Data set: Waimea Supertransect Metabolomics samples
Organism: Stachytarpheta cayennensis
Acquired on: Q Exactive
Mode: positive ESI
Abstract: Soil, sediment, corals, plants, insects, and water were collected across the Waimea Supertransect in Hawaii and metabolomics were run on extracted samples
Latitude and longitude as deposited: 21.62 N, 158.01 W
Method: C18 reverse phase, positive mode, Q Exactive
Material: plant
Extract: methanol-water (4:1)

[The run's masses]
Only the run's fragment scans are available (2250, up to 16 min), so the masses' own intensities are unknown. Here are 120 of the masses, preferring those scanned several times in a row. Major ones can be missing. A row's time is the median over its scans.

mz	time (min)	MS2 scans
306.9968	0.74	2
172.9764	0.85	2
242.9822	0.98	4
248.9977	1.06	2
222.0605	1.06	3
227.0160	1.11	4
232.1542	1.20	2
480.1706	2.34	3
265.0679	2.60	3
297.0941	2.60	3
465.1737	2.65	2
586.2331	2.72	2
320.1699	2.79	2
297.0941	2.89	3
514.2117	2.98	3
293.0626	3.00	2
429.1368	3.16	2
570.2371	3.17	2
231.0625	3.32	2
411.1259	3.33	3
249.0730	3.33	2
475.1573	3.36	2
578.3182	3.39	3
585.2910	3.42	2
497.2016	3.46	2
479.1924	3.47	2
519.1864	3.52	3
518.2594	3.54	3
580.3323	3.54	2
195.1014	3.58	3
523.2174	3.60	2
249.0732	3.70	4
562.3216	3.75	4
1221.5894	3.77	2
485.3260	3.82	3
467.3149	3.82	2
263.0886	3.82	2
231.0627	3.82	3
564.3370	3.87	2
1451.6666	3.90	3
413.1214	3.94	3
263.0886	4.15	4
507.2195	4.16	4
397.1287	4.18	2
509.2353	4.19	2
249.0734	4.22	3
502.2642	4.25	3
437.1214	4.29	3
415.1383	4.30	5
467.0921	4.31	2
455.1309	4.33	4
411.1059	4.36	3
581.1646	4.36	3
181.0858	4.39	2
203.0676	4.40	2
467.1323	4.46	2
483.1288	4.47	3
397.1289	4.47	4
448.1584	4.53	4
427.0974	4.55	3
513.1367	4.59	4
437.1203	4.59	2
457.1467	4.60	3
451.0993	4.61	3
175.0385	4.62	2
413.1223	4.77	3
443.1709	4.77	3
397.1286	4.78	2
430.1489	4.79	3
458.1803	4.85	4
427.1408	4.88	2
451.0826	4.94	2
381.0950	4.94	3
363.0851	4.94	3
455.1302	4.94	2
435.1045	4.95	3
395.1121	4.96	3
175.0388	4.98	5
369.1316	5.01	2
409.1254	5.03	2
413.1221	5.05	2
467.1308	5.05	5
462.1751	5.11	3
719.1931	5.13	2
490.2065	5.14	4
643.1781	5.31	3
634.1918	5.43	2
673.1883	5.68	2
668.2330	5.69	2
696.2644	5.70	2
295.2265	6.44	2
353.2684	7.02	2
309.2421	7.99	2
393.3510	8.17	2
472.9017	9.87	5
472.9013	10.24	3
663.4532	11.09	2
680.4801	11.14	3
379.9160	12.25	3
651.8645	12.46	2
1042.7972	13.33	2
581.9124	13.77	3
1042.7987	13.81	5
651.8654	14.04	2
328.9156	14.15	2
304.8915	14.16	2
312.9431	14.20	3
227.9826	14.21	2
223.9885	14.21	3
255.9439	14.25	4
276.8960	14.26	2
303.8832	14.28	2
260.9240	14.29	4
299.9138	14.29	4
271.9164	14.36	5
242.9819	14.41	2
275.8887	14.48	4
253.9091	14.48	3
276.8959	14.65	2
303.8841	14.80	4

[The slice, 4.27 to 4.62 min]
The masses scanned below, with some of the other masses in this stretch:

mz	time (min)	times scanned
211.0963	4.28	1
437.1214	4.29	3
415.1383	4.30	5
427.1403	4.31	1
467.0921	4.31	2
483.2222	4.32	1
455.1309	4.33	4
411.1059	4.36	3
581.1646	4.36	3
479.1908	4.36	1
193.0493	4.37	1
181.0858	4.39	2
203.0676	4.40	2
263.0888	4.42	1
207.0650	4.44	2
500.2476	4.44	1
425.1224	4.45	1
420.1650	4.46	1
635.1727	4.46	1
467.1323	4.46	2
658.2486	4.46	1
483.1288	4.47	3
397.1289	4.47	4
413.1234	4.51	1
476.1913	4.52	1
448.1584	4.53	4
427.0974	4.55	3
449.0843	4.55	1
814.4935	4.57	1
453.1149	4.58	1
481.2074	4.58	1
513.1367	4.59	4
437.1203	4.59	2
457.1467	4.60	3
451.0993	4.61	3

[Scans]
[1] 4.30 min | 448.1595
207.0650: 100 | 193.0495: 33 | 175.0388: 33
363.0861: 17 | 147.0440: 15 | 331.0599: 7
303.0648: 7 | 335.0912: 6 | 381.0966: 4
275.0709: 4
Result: Ion C22H26NO9+, likely [M+NH4]+ of C22H22O9; structure open.
Fragment ions: m/z 147.0440 C9H7O2+ | m/z 175.0388 C10H7O3+ | m/z 193.0495 C10H9O4+ | m/z 207.0650 C11H11O4+ | m/z 303.0648 C19H11O4+ | m/z 331.0599 C20H11O5+ | m/z 335.0912 C20H15O5+ | m/z 363.0861 C21H15O6+ | m/z 381.0966 C21H17O7+
Candidates for C22H22O9 [M+NH4]+, with the chance of each: 21% COc1cc(C=CC(=O)Oc2c(OC)cc(C=CC(=O)O)cc2OC)cc(OC)c1O | 79% other

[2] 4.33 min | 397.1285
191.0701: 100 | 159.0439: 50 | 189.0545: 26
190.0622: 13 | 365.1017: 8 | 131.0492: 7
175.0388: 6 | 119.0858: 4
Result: The ion is C22H21O7+.
Fragment ions: m/z 119.0858 C9H11+ | m/z 131.0492 C9H7O+ | m/z 159.0439 C10H7O2+ | m/z 175.0388 C10H7O3+ | m/z 189.0545 C11H9O3+ | m/z 190.0622 C11H10O3+• | m/z 191.0701 C11H11O3+ | m/z 365.1017 C21H17O6+ loss of CH4O

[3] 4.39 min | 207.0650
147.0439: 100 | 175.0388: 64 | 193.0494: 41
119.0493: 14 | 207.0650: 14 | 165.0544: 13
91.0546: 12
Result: The ion is C11H11O4+.
Fragment ions: m/z 91.0546 C7H7+ | m/z 119.0493 C8H7O+ loss of C3H4O3 | m/z 147.0439 C9H7O2+ loss of C2H4O2 | m/z 165.0544 C9H9O3+ loss of C2H2O | m/z 175.0388 C10H7O3+ loss of CH4O | m/z 193.0494 C10H9O4+ loss of CH2 | m/z 207.0650 precursor

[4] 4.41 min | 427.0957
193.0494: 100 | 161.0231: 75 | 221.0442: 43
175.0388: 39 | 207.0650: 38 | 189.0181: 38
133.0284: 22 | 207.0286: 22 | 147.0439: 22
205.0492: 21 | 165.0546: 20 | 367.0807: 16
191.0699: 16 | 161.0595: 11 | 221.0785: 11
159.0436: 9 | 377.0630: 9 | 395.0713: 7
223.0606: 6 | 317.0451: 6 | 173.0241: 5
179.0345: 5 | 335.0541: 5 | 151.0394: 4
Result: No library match. Ranked ion formulas (unconfirmed): C21H19N2O6S+, score 0.61. If right, neutral C21H18N2O6S, [M+H]+. Assuming C21H19N2O6S+: fragment formulas: 395.0713 C20H15N2O5S+, 223.0606 C11H11O5+, 221.0442 C11H9O5+, 207.0650 C11H11O4+, 207.0286 C10H7O5+, 205.0492 C11H9O4+, 193.0494 C10H9O4+, 191.0699 C11H11O3+, 179.0345 C9H7O4+, 175.0388 C10H7O3+, 165.0546 C9H9O3+, 161.0595 C10H9O2+, 161.0231 C9H5O3+, 159.0436 C10H7O2+, 151.0394 C8H7O3+, 147.0439 C9H7O2+, 133.0284 C8H5O2+.

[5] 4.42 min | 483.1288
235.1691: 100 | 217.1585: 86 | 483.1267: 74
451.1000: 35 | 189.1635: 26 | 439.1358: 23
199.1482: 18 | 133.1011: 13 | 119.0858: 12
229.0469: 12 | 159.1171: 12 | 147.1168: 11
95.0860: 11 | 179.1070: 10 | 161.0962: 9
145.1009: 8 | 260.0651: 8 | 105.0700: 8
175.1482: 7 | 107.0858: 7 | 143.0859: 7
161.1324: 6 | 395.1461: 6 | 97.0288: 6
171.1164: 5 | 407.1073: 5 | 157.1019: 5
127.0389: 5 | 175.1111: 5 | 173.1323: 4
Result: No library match. No confident formula. Small ions: 161.1324 C12H17+, 159.1171 C12H15+, 157.1019 C12H13+, 147.1168 C11H15+, 145.1009 C11H13+, 143.0859 C11H11+, 133.1011 C10H13+, 127.0389 C6H7O3+, 119.0858 C9H11+, 107.0858 C8H11+, 105.0700 C8H9+, 97.0288 C5H5O2+, 95.0860 C7H11+.

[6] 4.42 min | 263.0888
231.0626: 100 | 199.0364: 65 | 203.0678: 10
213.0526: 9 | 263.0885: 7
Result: The ion is C12H16NaO5+. Another ion of the same compound would help confirm this.
Fragment ions: m/z 203.0678 C10H12NaO3+ loss of C2H4O2 | m/z 231.0626 C11H12NaO4+ loss of CH4O | m/z 263.0885 precursor

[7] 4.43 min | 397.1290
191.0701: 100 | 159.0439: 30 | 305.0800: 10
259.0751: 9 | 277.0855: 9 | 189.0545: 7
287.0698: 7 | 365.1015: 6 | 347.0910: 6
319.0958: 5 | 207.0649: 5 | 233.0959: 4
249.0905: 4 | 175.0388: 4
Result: The ion is C22H21O7+.
Fragment ions: m/z 159.0439 C10H7O2+ | m/z 175.0388 C10H7O3+ | m/z 189.0545 C11H9O3+ | m/z 191.0701 C11H11O3+ | m/z 207.0649 C11H11O4+ | m/z 233.0959 C17H13O+ | m/z 249.0905 C17H13O2+ | m/z 259.0751 C18H11O2+ | m/z 277.0855 C18H13O3+ | m/z 287.0698 C19H11O3+ | m/z 347.0910 C21H15O5+ | m/z 365.1015 C21H17O6+ loss of CH4O
Candidates for C22H20O7 [M+H]+, with the chance of each: 13% Preussomerin YT2, COC1CCC23Oc4cccc5c4C(Oc4ccc(O)c1c42)(O3)C(OC)CC5=O | 3% COC(=O)C1=COC2OC3C(=Cc4ccc(C)c(OC)c4)C(=O)OC34C=CC1C24 | 84% other

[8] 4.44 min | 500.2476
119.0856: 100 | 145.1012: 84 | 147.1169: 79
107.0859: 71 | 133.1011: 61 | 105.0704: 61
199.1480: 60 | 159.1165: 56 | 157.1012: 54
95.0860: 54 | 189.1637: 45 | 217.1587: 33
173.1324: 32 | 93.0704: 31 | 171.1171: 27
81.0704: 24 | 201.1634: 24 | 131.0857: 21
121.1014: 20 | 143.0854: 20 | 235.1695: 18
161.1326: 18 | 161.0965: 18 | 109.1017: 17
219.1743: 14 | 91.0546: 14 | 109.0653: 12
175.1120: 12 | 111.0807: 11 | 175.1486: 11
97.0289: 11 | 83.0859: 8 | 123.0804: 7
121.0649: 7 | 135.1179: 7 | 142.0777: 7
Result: Best ion formula, uncertain: C24H38NO10+.
Fragment ions: m/z 81.0704 C6H9+ | m/z 83.0859 C6H11+ | m/z 91.0546 C7H7+ | m/z 93.0704 C7H9+ | m/z 95.0860 C7H11+ | m/z 97.0289 C5H5O2+ | m/z 105.0704 C8H9+ | m/z 107.0859 C8H11+ | m/z 109.0653 C7H9O+ | m/z 109.1017 C8H13+ | m/z 111.0807 C7H11O+ | m/z 119.0856 C9H11+ | m/z 121.0649 C8H9O+ | m/z 121.1014 C9H13+ | m/z 123.0804 C8H11O+ | m/z 131.0857 C10H11+ | m/z 133.1011 C10H13+ | m/z 135.1179 C10H15+ | m/z 143.0854 C11H11+ | m/z 145.1012 C11H13+ | m/z 147.1169 C11H15+ | m/z 157.1012 C12H13+ | m/z 159.1165 C12H15+ | m/z 161.0965 C11H13O+ | m/z 161.1326 C12H17+ | m/z 171.1171 C13H15+ | m/z 173.1324 C13H17+ | m/z 175.1120 C12H15O+ | m/z 175.1486 C13H19+ | m/z 189.1637 C14H21+ | m/z 199.1480 C15H19+ | m/z 201.1634 C15H21+ | m/z 217.1587 C15H21O+ | m/z 219.1743 C15H23O+ | m/z 235.1695 C15H23O2+

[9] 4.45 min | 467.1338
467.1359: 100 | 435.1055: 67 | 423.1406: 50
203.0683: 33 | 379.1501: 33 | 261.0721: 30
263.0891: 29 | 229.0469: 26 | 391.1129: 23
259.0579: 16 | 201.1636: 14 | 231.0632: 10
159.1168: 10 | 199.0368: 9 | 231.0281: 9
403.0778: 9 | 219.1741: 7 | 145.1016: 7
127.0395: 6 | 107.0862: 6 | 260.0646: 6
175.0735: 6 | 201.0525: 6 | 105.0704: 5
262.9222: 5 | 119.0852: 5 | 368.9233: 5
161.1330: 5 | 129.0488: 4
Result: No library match. No confident formula. Small ions: 161.1330 C12H17+, 159.1168 C12H15+, 145.1016 C11H13+, 127.0395 C6H7O3+, 105.0704 C8H9+.

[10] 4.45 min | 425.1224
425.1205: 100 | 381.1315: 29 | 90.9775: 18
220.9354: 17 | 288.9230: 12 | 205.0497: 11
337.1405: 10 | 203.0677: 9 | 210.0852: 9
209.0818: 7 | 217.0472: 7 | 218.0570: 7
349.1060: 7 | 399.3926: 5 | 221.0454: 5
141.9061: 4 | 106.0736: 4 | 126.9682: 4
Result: Best ion formula, uncertain: C21H22NaO8+.
Fragment ions: m/z 203.0677 C10H12NaO3+ | m/z 205.0497 C11H9O4+ | m/z 209.0818 C11H13O4+ | m/z 217.0472 C10H10NaO4+ | m/z 218.0570 C12H10O4+• | m/z 221.0454 C11H9O5+ | m/z 337.1405 C19H22NaO4+ loss of C2O4 | m/z 349.1060 C19H18NaO5+ loss of C2H4O3 | m/z 381.1315 C20H22NaO6+ loss of CO2 | m/z 425.1205 precursor

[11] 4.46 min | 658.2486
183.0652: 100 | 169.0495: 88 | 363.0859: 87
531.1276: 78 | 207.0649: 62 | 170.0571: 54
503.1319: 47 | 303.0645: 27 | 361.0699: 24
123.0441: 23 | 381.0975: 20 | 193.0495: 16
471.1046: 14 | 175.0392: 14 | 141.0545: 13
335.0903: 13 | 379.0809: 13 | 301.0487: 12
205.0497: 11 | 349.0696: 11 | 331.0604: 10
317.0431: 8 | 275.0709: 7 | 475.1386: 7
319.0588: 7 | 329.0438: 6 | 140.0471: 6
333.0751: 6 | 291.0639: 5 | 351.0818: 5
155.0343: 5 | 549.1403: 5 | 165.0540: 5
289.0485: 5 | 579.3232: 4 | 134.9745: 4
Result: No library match. No confident formula. Small ions: 155.0343 C7H7O4+, 141.0545 C7H9O3+, 123.0441 C7H7O2+.

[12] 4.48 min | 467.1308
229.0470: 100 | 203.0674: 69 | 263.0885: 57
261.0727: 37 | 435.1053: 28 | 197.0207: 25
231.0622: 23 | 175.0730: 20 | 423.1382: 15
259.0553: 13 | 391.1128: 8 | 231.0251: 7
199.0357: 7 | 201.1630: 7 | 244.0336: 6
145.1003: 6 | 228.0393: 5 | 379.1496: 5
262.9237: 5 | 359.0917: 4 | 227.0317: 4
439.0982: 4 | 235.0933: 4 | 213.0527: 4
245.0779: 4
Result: The ion is C23H24NaO9+. Another ion of the same compound would help confirm this.
Fragment ions: m/z 175.0730 C9H12NaO2+ | m/z 197.0207 C10H6NaO3+ | m/z 203.0674 C10H12NaO3+ | m/z 213.0527 C11H10NaO3+ | m/z 227.0317 C11H8NaO4+ | m/z 229.0470 C11H10NaO4+ | m/z 231.0622 C11H12NaO4+ | m/z 245.0779 C12H14NaO4+ | m/z 263.0885 C12H16NaO5+ | m/z 359.0917 C22H15O5+ | m/z 435.1053 C22H20NaO8+ loss of CH4O

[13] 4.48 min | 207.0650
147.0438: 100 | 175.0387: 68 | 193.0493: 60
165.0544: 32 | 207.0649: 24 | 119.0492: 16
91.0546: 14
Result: The ion is C11H11O4+. Possibly formed in the source.
Fragment ions: m/z 91.0546 C7H7+ | m/z 119.0492 C8H7O+ loss of C3H4O3 | m/z 147.0438 C9H7O2+ loss of C2H4O2 | m/z 165.0544 C9H9O3+ loss of C2H2O | m/z 175.0387 C10H7O3+ loss of CH4O | m/z 193.0493 C10H9O4+ loss of CH2 | m/z 207.0649 precursor

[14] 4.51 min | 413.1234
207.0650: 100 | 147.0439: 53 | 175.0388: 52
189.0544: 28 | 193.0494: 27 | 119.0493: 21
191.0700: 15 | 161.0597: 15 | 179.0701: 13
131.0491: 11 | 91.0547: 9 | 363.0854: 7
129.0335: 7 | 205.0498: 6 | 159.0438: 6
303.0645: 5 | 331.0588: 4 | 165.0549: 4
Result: The ion is C22H21O8+.
Fragment ions: m/z 91.0547 C7H7+ | m/z 119.0493 C8H7O+ | m/z 129.0335 C9H5O+ | m/z 131.0491 C9H7O+ | m/z 147.0439 C9H7O2+ | m/z 159.0438 C10H7O2+ | m/z 161.0597 C10H9O2+ | m/z 165.0549 C9H9O3+ | m/z 175.0388 C10H7O3+ | m/z 179.0701 C10H11O3+ | m/z 189.0544 C11H9O3+ | m/z 191.0700 C11H11O3+ | m/z 193.0494 C10H9O4+ | m/z 205.0498 C11H9O4+ | m/z 207.0650 C11H11O4+

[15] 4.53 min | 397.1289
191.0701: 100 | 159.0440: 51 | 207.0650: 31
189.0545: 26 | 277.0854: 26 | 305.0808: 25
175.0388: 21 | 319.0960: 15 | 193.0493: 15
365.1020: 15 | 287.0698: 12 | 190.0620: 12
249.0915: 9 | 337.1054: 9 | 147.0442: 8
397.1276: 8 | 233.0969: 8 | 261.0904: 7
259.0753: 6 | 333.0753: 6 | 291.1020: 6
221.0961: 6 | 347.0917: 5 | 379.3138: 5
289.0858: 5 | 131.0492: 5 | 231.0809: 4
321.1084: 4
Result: The ion is C22H21O7+.
Fragment ions: m/z 131.0492 C9H7O+ | m/z 147.0442 C9H7O2+ | m/z 159.0440 C10H7O2+ | m/z 175.0388 C10H7O3+ | m/z 189.0545 C11H9O3+ | m/z 190.0620 C11H10O3+• | m/z 191.0701 C11H11O3+ | m/z 193.0493 C10H9O4+ | m/z 207.0650 C11H11O4+ | m/z 221.0961 C16H13O+ | m/z 231.0809 C17H11O+ | m/z 233.0969 C17H13O+ | m/z 249.0915 C17H13O2+ | m/z 259.0753 C18H11O2+ | m/z 261.0904 C18H13O2+ | m/z 277.0854 C18H13O3+ | m/z 287.0698 C19H11O3+ | m/z 289.0858 C19H13O3+ | m/z 291.1020 C19H15O3+ | m/z 305.0808 C19H13O4+ loss of C3H8O3 | m/z 319.0960 C20H15O4+ loss of C2H6O3 | m/z 333.0753 C20H13O5+ | m/z 347.0917 C21H15O5+ | m/z 365.1020 C21H17O6+ loss of CH4O | m/z 397.1276 precursor
Candidates for C22H20O7 [M+H]+, with the chance of each: 13% Preussomerin YT2, COC1CCC23Oc4cccc5c4C(Oc4ccc(O)c1c42)(O3)C(OC)CC5=O | 3% COC(=O)C1=COC2OC3C(=Cc4ccc(C)c(OC)c4)C(=O)OC34C=CC1C24 | 84% other

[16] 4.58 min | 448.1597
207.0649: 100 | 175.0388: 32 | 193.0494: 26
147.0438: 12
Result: Best ion formula, uncertain: C22H26NO9+.
Fragment ions: m/z 147.0438 C9H7O2+ | m/z 175.0388 C10H7O3+ | m/z 193.0494 C10H9O4+ | m/z 207.0649 C11H11O4+

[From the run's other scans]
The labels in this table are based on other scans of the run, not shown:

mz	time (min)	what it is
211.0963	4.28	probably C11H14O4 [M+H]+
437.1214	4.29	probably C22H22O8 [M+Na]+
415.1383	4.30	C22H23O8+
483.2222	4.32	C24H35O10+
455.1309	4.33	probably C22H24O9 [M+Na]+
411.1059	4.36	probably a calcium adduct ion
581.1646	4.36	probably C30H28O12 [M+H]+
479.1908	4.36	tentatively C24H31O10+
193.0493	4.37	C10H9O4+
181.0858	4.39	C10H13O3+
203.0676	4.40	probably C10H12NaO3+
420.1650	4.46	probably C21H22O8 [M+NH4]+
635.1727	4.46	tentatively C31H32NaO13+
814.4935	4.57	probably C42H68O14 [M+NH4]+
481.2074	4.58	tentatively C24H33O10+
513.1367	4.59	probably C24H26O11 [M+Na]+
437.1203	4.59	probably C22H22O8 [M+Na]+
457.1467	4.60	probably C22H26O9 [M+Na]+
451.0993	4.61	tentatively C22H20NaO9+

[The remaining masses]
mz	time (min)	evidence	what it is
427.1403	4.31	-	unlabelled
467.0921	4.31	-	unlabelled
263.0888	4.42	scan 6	probably C12H16NaO5+
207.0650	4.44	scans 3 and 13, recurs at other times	C11H11O4+ (perhaps background, or a peak's tail)
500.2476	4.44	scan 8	tentatively C24H38NO10+
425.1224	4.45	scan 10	tentatively C21H22NaO8+
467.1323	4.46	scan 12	probably C23H24NaO9+
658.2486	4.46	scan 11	unlabelled
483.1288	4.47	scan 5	unlabelled
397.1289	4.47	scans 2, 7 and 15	C22H21O7+
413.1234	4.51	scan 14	C22H21O8+
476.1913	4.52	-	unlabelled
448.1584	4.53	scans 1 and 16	probably C22H22O9 [M+NH4]+
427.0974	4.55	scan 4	unlabelled
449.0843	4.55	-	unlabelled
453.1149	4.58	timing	probably [M+Na]+ of the molecule that gives 448.1584 (C22H22O9)

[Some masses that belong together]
- At 4.53 min, 2 masses probably come from one molecule, C22H22O9: 448.1584 [M+NH4]+ and 453.1149 [M+Na]+.